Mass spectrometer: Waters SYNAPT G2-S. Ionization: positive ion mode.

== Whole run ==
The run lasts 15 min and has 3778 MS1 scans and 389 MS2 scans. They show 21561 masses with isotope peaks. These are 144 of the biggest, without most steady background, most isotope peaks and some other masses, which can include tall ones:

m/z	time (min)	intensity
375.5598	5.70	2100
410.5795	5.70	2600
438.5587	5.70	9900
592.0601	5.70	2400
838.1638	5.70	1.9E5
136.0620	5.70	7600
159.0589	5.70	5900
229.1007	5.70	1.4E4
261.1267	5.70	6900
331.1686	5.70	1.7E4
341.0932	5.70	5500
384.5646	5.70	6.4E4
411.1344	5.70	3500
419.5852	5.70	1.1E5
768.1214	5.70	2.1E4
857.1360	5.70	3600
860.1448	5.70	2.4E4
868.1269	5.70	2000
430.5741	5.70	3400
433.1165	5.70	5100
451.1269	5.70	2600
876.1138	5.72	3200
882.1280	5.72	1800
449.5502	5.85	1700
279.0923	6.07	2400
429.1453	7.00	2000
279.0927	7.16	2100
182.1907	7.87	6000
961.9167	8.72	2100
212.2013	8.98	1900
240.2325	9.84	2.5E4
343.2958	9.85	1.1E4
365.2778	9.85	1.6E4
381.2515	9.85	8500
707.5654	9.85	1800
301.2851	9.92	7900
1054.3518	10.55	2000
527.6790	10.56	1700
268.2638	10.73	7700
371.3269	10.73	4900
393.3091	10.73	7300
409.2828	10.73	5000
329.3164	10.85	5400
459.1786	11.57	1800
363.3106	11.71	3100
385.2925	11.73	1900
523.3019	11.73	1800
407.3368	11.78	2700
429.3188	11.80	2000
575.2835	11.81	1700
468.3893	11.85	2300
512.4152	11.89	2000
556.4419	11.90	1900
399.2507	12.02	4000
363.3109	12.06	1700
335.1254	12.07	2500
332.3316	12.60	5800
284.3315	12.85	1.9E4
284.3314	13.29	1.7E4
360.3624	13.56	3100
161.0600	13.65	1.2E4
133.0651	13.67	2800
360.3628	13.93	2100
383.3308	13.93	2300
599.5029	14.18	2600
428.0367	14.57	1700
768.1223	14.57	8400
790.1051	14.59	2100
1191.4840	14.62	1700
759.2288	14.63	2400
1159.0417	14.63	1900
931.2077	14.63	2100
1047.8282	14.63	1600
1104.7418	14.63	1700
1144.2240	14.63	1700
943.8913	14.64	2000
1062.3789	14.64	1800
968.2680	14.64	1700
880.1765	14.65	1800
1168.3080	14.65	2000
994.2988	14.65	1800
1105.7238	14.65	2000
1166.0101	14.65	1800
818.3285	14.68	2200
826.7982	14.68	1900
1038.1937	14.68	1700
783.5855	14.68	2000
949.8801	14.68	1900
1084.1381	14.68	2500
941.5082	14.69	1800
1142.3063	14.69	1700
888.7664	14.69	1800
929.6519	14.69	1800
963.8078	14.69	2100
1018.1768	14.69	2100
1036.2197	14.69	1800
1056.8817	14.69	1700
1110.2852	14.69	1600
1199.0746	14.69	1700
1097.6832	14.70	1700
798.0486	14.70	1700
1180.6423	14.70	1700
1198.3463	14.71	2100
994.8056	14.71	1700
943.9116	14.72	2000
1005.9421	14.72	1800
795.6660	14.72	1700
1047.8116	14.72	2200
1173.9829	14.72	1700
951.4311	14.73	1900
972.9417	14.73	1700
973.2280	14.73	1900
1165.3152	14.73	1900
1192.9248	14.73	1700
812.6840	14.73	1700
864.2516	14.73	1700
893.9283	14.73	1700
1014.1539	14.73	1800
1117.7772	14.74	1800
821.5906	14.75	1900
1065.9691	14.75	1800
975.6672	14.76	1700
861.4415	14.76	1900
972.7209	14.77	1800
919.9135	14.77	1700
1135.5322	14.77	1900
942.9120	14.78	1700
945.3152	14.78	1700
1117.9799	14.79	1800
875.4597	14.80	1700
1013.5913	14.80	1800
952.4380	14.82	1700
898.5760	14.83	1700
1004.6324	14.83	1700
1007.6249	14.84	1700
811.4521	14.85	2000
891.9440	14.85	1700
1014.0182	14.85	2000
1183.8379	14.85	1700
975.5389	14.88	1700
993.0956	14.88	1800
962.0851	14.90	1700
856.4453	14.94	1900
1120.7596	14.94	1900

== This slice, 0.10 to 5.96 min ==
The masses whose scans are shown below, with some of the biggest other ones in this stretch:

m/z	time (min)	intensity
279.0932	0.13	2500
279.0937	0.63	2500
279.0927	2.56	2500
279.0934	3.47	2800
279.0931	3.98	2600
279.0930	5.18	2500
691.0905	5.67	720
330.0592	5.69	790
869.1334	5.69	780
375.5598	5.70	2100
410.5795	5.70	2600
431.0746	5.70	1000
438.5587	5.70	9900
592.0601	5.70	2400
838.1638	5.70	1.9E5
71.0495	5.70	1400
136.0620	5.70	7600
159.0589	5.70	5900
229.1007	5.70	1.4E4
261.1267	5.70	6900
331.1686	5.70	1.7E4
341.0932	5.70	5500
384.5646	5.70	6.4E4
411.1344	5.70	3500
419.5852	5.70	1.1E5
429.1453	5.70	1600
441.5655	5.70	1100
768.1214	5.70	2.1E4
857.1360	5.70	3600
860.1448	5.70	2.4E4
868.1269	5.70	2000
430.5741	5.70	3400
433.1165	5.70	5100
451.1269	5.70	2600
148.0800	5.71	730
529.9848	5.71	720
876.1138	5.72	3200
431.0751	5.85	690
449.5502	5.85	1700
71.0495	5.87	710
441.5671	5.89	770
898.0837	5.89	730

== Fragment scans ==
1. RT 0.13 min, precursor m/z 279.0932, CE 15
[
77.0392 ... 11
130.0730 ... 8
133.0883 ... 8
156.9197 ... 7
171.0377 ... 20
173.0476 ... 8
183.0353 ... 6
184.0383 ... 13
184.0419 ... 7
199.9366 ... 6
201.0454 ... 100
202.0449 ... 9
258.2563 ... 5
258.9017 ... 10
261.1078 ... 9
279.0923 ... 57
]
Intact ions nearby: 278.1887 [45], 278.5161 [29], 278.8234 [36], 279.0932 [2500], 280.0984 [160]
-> Tentatively Triphenylphosphine oxide, O=P(c1ccccc1)(c1ccccc1)c1ccccc1 (C18H15OP, [M+H]+). A better scan would help confirm this.
Possible structures for C18H15OP [M+H]+ (probability): Triphenylphosphine oxide, O=P(c1ccccc1)(c1ccccc1)c1ccccc1: 0.58; other: 0.42
Annotated peaks: m/z 201.0454 C12H10OP+ (loss of C6H6); m/z 279.0923 C18H16OP+ (precursor)

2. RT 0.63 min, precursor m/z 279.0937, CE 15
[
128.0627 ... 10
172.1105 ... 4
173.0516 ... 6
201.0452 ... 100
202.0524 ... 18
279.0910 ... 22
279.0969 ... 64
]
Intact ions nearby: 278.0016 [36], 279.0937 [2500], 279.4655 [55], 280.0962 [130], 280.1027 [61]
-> [M+H]+ of C18H15OP, probably Triphenylphosphine oxide, O=P(c1ccccc1)(c1ccccc1)c1ccccc1.
Possible structures for C18H15OP [M+H]+ (probability): Triphenylphosphine oxide, O=P(c1ccccc1)(c1ccccc1)c1ccccc1: 0.71; other: 0.29
Annotated peaks: m/z 201.0452 C12H10OP+ (piece *P(=O)(c1ccccc1)c1ccccc1); m/z 279.0910 C18H16OP+ (precursor)

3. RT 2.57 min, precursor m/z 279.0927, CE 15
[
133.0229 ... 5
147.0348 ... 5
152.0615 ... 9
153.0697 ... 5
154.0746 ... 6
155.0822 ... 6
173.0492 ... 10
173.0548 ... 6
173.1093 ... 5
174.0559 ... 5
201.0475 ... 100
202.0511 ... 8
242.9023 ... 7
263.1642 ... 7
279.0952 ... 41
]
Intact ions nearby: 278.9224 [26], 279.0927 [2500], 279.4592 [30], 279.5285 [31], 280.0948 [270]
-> [M+H]+ of C18H15OP, probably Triphenylphosphine oxide, O=P(c1ccccc1)(c1ccccc1)c1ccccc1. Likely class: Benzene and substituted derivatives.
Possible structures for C18H15OP [M+H]+ (probability): Triphenylphosphine oxide, O=P(c1ccccc1)(c1ccccc1)c1ccccc1: 0.70; other: 0.30
Annotated peaks: m/z 201.0475 C12H10OP+ (piece *P(=O)(c1ccccc1)c1ccccc1); m/z 279.0952 C18H16OP+ (precursor)

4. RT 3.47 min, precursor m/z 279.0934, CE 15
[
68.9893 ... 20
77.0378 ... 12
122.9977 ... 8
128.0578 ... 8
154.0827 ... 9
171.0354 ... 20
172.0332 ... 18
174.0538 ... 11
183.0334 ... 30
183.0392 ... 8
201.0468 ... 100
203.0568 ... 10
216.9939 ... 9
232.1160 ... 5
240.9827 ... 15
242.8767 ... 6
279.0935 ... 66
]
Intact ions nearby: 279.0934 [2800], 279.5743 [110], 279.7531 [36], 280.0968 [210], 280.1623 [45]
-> Triphenylphosphine oxide, O=P(c1ccccc1)(c1ccccc1)c1ccccc1; C18H15OP, [M+H]+. No standard was run.
Possible structures for C18H15OP [M+H]+ (probability): Triphenylphosphine oxide, O=P(c1ccccc1)(c1ccccc1)c1ccccc1: 0.95; other: 0.05
Annotated peaks: m/z 122.9977 C6H4OP+; m/z 201.0468 C12H10OP+ (piece *P(=O)(c1ccccc1)c1ccccc1); m/z 279.0935 C18H16OP+ (precursor)

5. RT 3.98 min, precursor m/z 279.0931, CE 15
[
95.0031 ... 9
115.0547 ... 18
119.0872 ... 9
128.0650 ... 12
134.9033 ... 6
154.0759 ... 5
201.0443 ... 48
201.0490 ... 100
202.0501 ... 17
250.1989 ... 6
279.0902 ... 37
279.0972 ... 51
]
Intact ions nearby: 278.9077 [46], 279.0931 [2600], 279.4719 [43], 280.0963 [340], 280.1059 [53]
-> The ion is C18H16OP+. A better scan would help confirm this.

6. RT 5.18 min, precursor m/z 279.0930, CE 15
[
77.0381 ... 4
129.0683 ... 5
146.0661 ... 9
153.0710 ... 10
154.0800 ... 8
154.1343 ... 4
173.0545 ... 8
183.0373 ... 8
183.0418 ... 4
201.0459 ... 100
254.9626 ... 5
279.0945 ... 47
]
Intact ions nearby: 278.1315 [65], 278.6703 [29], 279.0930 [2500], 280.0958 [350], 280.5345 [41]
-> [M+H]+ of C18H15OP, probably Triphenylphosphine oxide, O=P(c1ccccc1)(c1ccccc1)c1ccccc1.
Possible structures for C18H15OP [M+H]+ (probability): Triphenylphosphine oxide, O=P(c1ccccc1)(c1ccccc1)c1ccccc1: 0.84; other: 0.16
Annotated peaks: m/z 201.0459 C12H10OP+ (piece *P(=O)(c1ccccc1)c1ccccc1); m/z 279.0945 C18H16OP+ (precursor)

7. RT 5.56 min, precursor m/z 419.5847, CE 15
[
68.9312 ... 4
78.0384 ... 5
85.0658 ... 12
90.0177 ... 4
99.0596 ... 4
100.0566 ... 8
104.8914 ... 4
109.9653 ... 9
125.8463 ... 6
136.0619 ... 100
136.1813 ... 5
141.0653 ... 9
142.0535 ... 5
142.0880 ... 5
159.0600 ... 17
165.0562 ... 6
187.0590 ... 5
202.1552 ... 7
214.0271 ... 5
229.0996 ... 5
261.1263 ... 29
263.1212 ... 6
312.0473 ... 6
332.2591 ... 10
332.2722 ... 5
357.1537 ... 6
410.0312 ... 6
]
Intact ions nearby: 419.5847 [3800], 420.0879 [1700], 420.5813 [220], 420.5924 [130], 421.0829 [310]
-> Likely multiply charged ion. This ion alone may not settle the call.

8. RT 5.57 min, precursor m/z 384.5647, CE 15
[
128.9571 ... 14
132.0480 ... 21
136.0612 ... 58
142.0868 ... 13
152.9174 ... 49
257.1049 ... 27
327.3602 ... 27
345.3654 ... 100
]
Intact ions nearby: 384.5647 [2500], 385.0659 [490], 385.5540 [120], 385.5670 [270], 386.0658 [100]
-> Likely multiply charged ion. This ion alone may not settle the call.

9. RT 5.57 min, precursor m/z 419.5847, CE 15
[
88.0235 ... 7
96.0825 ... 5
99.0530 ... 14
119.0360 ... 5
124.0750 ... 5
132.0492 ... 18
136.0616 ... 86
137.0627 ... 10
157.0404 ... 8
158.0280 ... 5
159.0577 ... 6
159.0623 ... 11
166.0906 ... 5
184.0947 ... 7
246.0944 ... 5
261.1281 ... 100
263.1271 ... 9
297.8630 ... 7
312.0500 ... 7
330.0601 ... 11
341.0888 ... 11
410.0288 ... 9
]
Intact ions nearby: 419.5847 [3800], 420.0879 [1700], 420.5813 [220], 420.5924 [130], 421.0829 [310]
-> Likely multiply charged ion. This ion alone may not settle the call.

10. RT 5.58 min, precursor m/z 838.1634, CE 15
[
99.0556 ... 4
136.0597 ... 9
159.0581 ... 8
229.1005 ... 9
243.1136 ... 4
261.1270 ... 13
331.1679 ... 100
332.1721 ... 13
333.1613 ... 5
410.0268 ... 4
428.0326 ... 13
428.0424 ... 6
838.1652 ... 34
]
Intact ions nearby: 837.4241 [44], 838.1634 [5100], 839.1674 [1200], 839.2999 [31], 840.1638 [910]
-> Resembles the [M+H]+ spectrum of Acetoacetyl-CoA (CC(=O)CC(=O)SCCNC(=O)CCNC(=O)C(O)C(C)(C)COP(=O)(O)OP(=O)(O)OCC1OC(n2cnc3c(N)ncnc32)C(O)C1OP(=O)(O)O, m/z 852.1436); the precursor differs by +H2 -O. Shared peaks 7, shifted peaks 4. Ion C25H43N7O17P3S+, neutral C25H42N7O17P3S. Most simply a carbonyl reduced to CH2, position undetermined. The formula is firmer than the structure.
Annotated peaks: m/z 99.0556 C4H7N2O+; m/z 838.1652 C25H43N7O17P3S+ (precursor)

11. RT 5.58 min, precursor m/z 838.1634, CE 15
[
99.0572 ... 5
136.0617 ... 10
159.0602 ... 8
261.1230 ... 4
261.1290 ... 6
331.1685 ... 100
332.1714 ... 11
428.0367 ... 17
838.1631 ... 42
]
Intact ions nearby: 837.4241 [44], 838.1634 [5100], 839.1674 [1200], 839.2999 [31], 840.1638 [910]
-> The ion is C25H43N7O17P3S+.

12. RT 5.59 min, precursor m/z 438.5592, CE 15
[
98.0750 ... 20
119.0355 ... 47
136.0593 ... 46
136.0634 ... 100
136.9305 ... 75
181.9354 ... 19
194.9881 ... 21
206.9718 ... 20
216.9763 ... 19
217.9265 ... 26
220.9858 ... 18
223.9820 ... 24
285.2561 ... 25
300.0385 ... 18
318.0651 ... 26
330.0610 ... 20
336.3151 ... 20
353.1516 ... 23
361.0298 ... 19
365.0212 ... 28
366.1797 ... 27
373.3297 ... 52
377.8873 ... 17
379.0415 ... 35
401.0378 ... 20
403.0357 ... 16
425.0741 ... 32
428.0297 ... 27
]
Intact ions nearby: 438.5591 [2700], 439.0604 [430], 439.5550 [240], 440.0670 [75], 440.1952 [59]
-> Likely multiply charged ion. This ion alone may not settle the call.

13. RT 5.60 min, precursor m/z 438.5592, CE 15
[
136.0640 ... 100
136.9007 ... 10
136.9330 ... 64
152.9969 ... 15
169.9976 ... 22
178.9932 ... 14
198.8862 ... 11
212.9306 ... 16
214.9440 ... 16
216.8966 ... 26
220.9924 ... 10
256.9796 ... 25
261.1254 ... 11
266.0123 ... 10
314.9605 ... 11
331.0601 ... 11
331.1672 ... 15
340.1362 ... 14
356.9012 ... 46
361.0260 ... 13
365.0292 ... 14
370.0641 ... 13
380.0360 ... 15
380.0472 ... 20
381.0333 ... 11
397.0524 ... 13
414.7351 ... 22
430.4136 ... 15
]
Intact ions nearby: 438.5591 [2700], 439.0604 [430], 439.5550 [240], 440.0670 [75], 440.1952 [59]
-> Likely multiply charged ion. This ion alone may not settle the call.

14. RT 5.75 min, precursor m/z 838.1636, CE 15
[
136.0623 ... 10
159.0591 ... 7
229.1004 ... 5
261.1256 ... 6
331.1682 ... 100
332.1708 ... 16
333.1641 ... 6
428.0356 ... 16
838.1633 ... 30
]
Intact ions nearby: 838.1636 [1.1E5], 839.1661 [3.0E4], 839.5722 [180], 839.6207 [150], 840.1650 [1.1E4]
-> The ion is C25H43N7O17P3S+.
Annotated peaks: m/z 159.0591 C6H11N2OS+; m/z 838.1633 C25H43N7O17P3S+ (precursor)

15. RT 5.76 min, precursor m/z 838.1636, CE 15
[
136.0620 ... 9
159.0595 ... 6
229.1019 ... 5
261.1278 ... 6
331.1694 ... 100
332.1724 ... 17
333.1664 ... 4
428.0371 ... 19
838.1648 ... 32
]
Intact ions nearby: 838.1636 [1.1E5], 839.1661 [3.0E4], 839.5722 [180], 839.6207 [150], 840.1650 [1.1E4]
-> The ion is C25H43N7O17P3S+. Likely class: Fatty Acyls.
Annotated peaks: m/z 159.0595 C6H11N2OS+; m/z 838.1648 C25H43N7O17P3S+ (precursor)

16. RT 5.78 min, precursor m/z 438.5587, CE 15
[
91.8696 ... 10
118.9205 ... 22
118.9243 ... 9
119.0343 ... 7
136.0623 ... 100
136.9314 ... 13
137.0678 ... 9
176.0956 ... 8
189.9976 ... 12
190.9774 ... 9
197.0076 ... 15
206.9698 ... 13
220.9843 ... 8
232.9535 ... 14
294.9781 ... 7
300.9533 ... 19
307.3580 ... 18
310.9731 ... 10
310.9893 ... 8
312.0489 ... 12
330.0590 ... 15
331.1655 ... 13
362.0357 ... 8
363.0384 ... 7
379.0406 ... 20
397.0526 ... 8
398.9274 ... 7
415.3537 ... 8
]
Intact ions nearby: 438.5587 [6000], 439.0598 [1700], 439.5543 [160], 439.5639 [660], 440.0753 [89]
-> Likely multiply charged ion. This ion alone may not settle the call.

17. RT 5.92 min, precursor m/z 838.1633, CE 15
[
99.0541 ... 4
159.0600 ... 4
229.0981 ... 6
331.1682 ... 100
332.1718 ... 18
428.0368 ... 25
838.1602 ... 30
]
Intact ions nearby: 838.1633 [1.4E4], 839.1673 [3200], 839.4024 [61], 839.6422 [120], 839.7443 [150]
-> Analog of 2,3-butenoyl CoA (CC=CC(=O)SCCNC(=O)CCNC(=O)C(O)C(C)(C)COP(=O)(O)OP(=O)(O)OCC1OC(n2cnc3c(N)ncnc32)C(O)C1OP(=O)(O)O); mass difference +2.0157, +H2. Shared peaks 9, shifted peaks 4. That gives C25H42N7O17P3S ([M+H]+). Reads as two more hydrogens (a reduced form). The scaffold is a hypothesis.
Annotated peaks: m/z 99.0541 C4H7N2O+; m/z 838.1602 C25H43N7O17P3S+ (precursor)

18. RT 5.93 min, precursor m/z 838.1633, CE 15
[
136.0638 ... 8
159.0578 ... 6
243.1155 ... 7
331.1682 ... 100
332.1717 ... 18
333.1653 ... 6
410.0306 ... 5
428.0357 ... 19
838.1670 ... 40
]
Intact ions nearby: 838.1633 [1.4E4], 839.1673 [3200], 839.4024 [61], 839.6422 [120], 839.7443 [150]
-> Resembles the [M+H]+ spectrum of 2,3-butenoyl CoA (CC=CC(=O)SCCNC(=O)CCNC(=O)C(O)C(C)(C)COP(=O)(O)OP(=O)(O)OCC1OC(n2cnc3c(N)ncnc32)C(O)C1OP(=O)(O)O, m/z 836.1487); the precursor differs by +H2. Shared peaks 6, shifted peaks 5. Ion C25H43N7O17P3S+, neutral C25H42N7O17P3S. Treat the relationship as a lead only.

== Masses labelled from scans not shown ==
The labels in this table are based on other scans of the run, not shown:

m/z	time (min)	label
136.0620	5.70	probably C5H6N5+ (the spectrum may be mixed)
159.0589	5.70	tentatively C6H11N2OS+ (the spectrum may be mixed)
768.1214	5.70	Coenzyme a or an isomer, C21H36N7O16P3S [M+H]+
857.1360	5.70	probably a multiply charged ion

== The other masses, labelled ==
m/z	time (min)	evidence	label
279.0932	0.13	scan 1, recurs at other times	tentatively Triphenylphosphine oxide, C18H15OP [M+H]+, usually a lab contaminant (perhaps background, or a peak's tail)
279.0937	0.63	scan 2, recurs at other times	likely Triphenylphosphine oxide, C18H15OP [M+H]+, usually a lab contaminant (perhaps background, or a peak's tail)
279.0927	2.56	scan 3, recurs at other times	likely Triphenylphosphine oxide, C18H15OP [M+H]+, usually a lab contaminant (perhaps background, or a peak's tail)
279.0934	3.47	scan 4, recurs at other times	Triphenylphosphine oxide, C18H15OP [M+H]+, usually a lab contaminant (perhaps background, or a peak's tail)
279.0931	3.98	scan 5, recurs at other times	probably C18H16OP+ (perhaps background, or a peak's tail)
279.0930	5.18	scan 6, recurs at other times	likely Triphenylphosphine oxide, C18H15OP [M+H]+, usually a lab contaminant (perhaps background, or a peak's tail)
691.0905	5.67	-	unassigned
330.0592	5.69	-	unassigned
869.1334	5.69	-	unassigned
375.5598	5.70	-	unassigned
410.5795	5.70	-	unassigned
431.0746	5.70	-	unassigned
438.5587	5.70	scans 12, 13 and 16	probably a multiply charged ion
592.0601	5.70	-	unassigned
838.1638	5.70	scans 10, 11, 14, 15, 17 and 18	probably C25H42N7O17P3S [M+H]+
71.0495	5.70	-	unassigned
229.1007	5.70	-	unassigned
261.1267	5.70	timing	probably an in-source fragment of the molecule that gives 838.1638 (C25H42N7O17P3S)
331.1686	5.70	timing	probably an in-source fragment of the molecule that gives 838.1638 (C25H42N7O17P3S)
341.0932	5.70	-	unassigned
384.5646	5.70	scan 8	probably a multiply charged ion
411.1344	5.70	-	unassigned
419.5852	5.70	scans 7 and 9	probably a multiply charged ion
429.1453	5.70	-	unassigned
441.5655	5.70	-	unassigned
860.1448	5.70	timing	probably [M+Na]+ of the molecule that gives 838.1638 (C25H42N7O17P3S)
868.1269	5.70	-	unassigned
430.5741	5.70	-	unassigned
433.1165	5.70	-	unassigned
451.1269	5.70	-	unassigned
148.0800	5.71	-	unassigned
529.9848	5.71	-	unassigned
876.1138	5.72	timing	probably [M+K]+ of the molecule that gives 838.1638 (C25H42N7O17P3S)
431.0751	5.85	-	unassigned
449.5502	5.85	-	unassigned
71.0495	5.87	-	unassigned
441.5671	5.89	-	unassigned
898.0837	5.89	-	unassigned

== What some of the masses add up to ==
- At 5.70 min, 5 masses probably come from one molecule, C25H42N7O17P3S: 838.1638 [M+H]+, 860.1448 [M+Na]+, 876.1138 [M+K]+, 261.1267 fragment and 331.1686 fragment.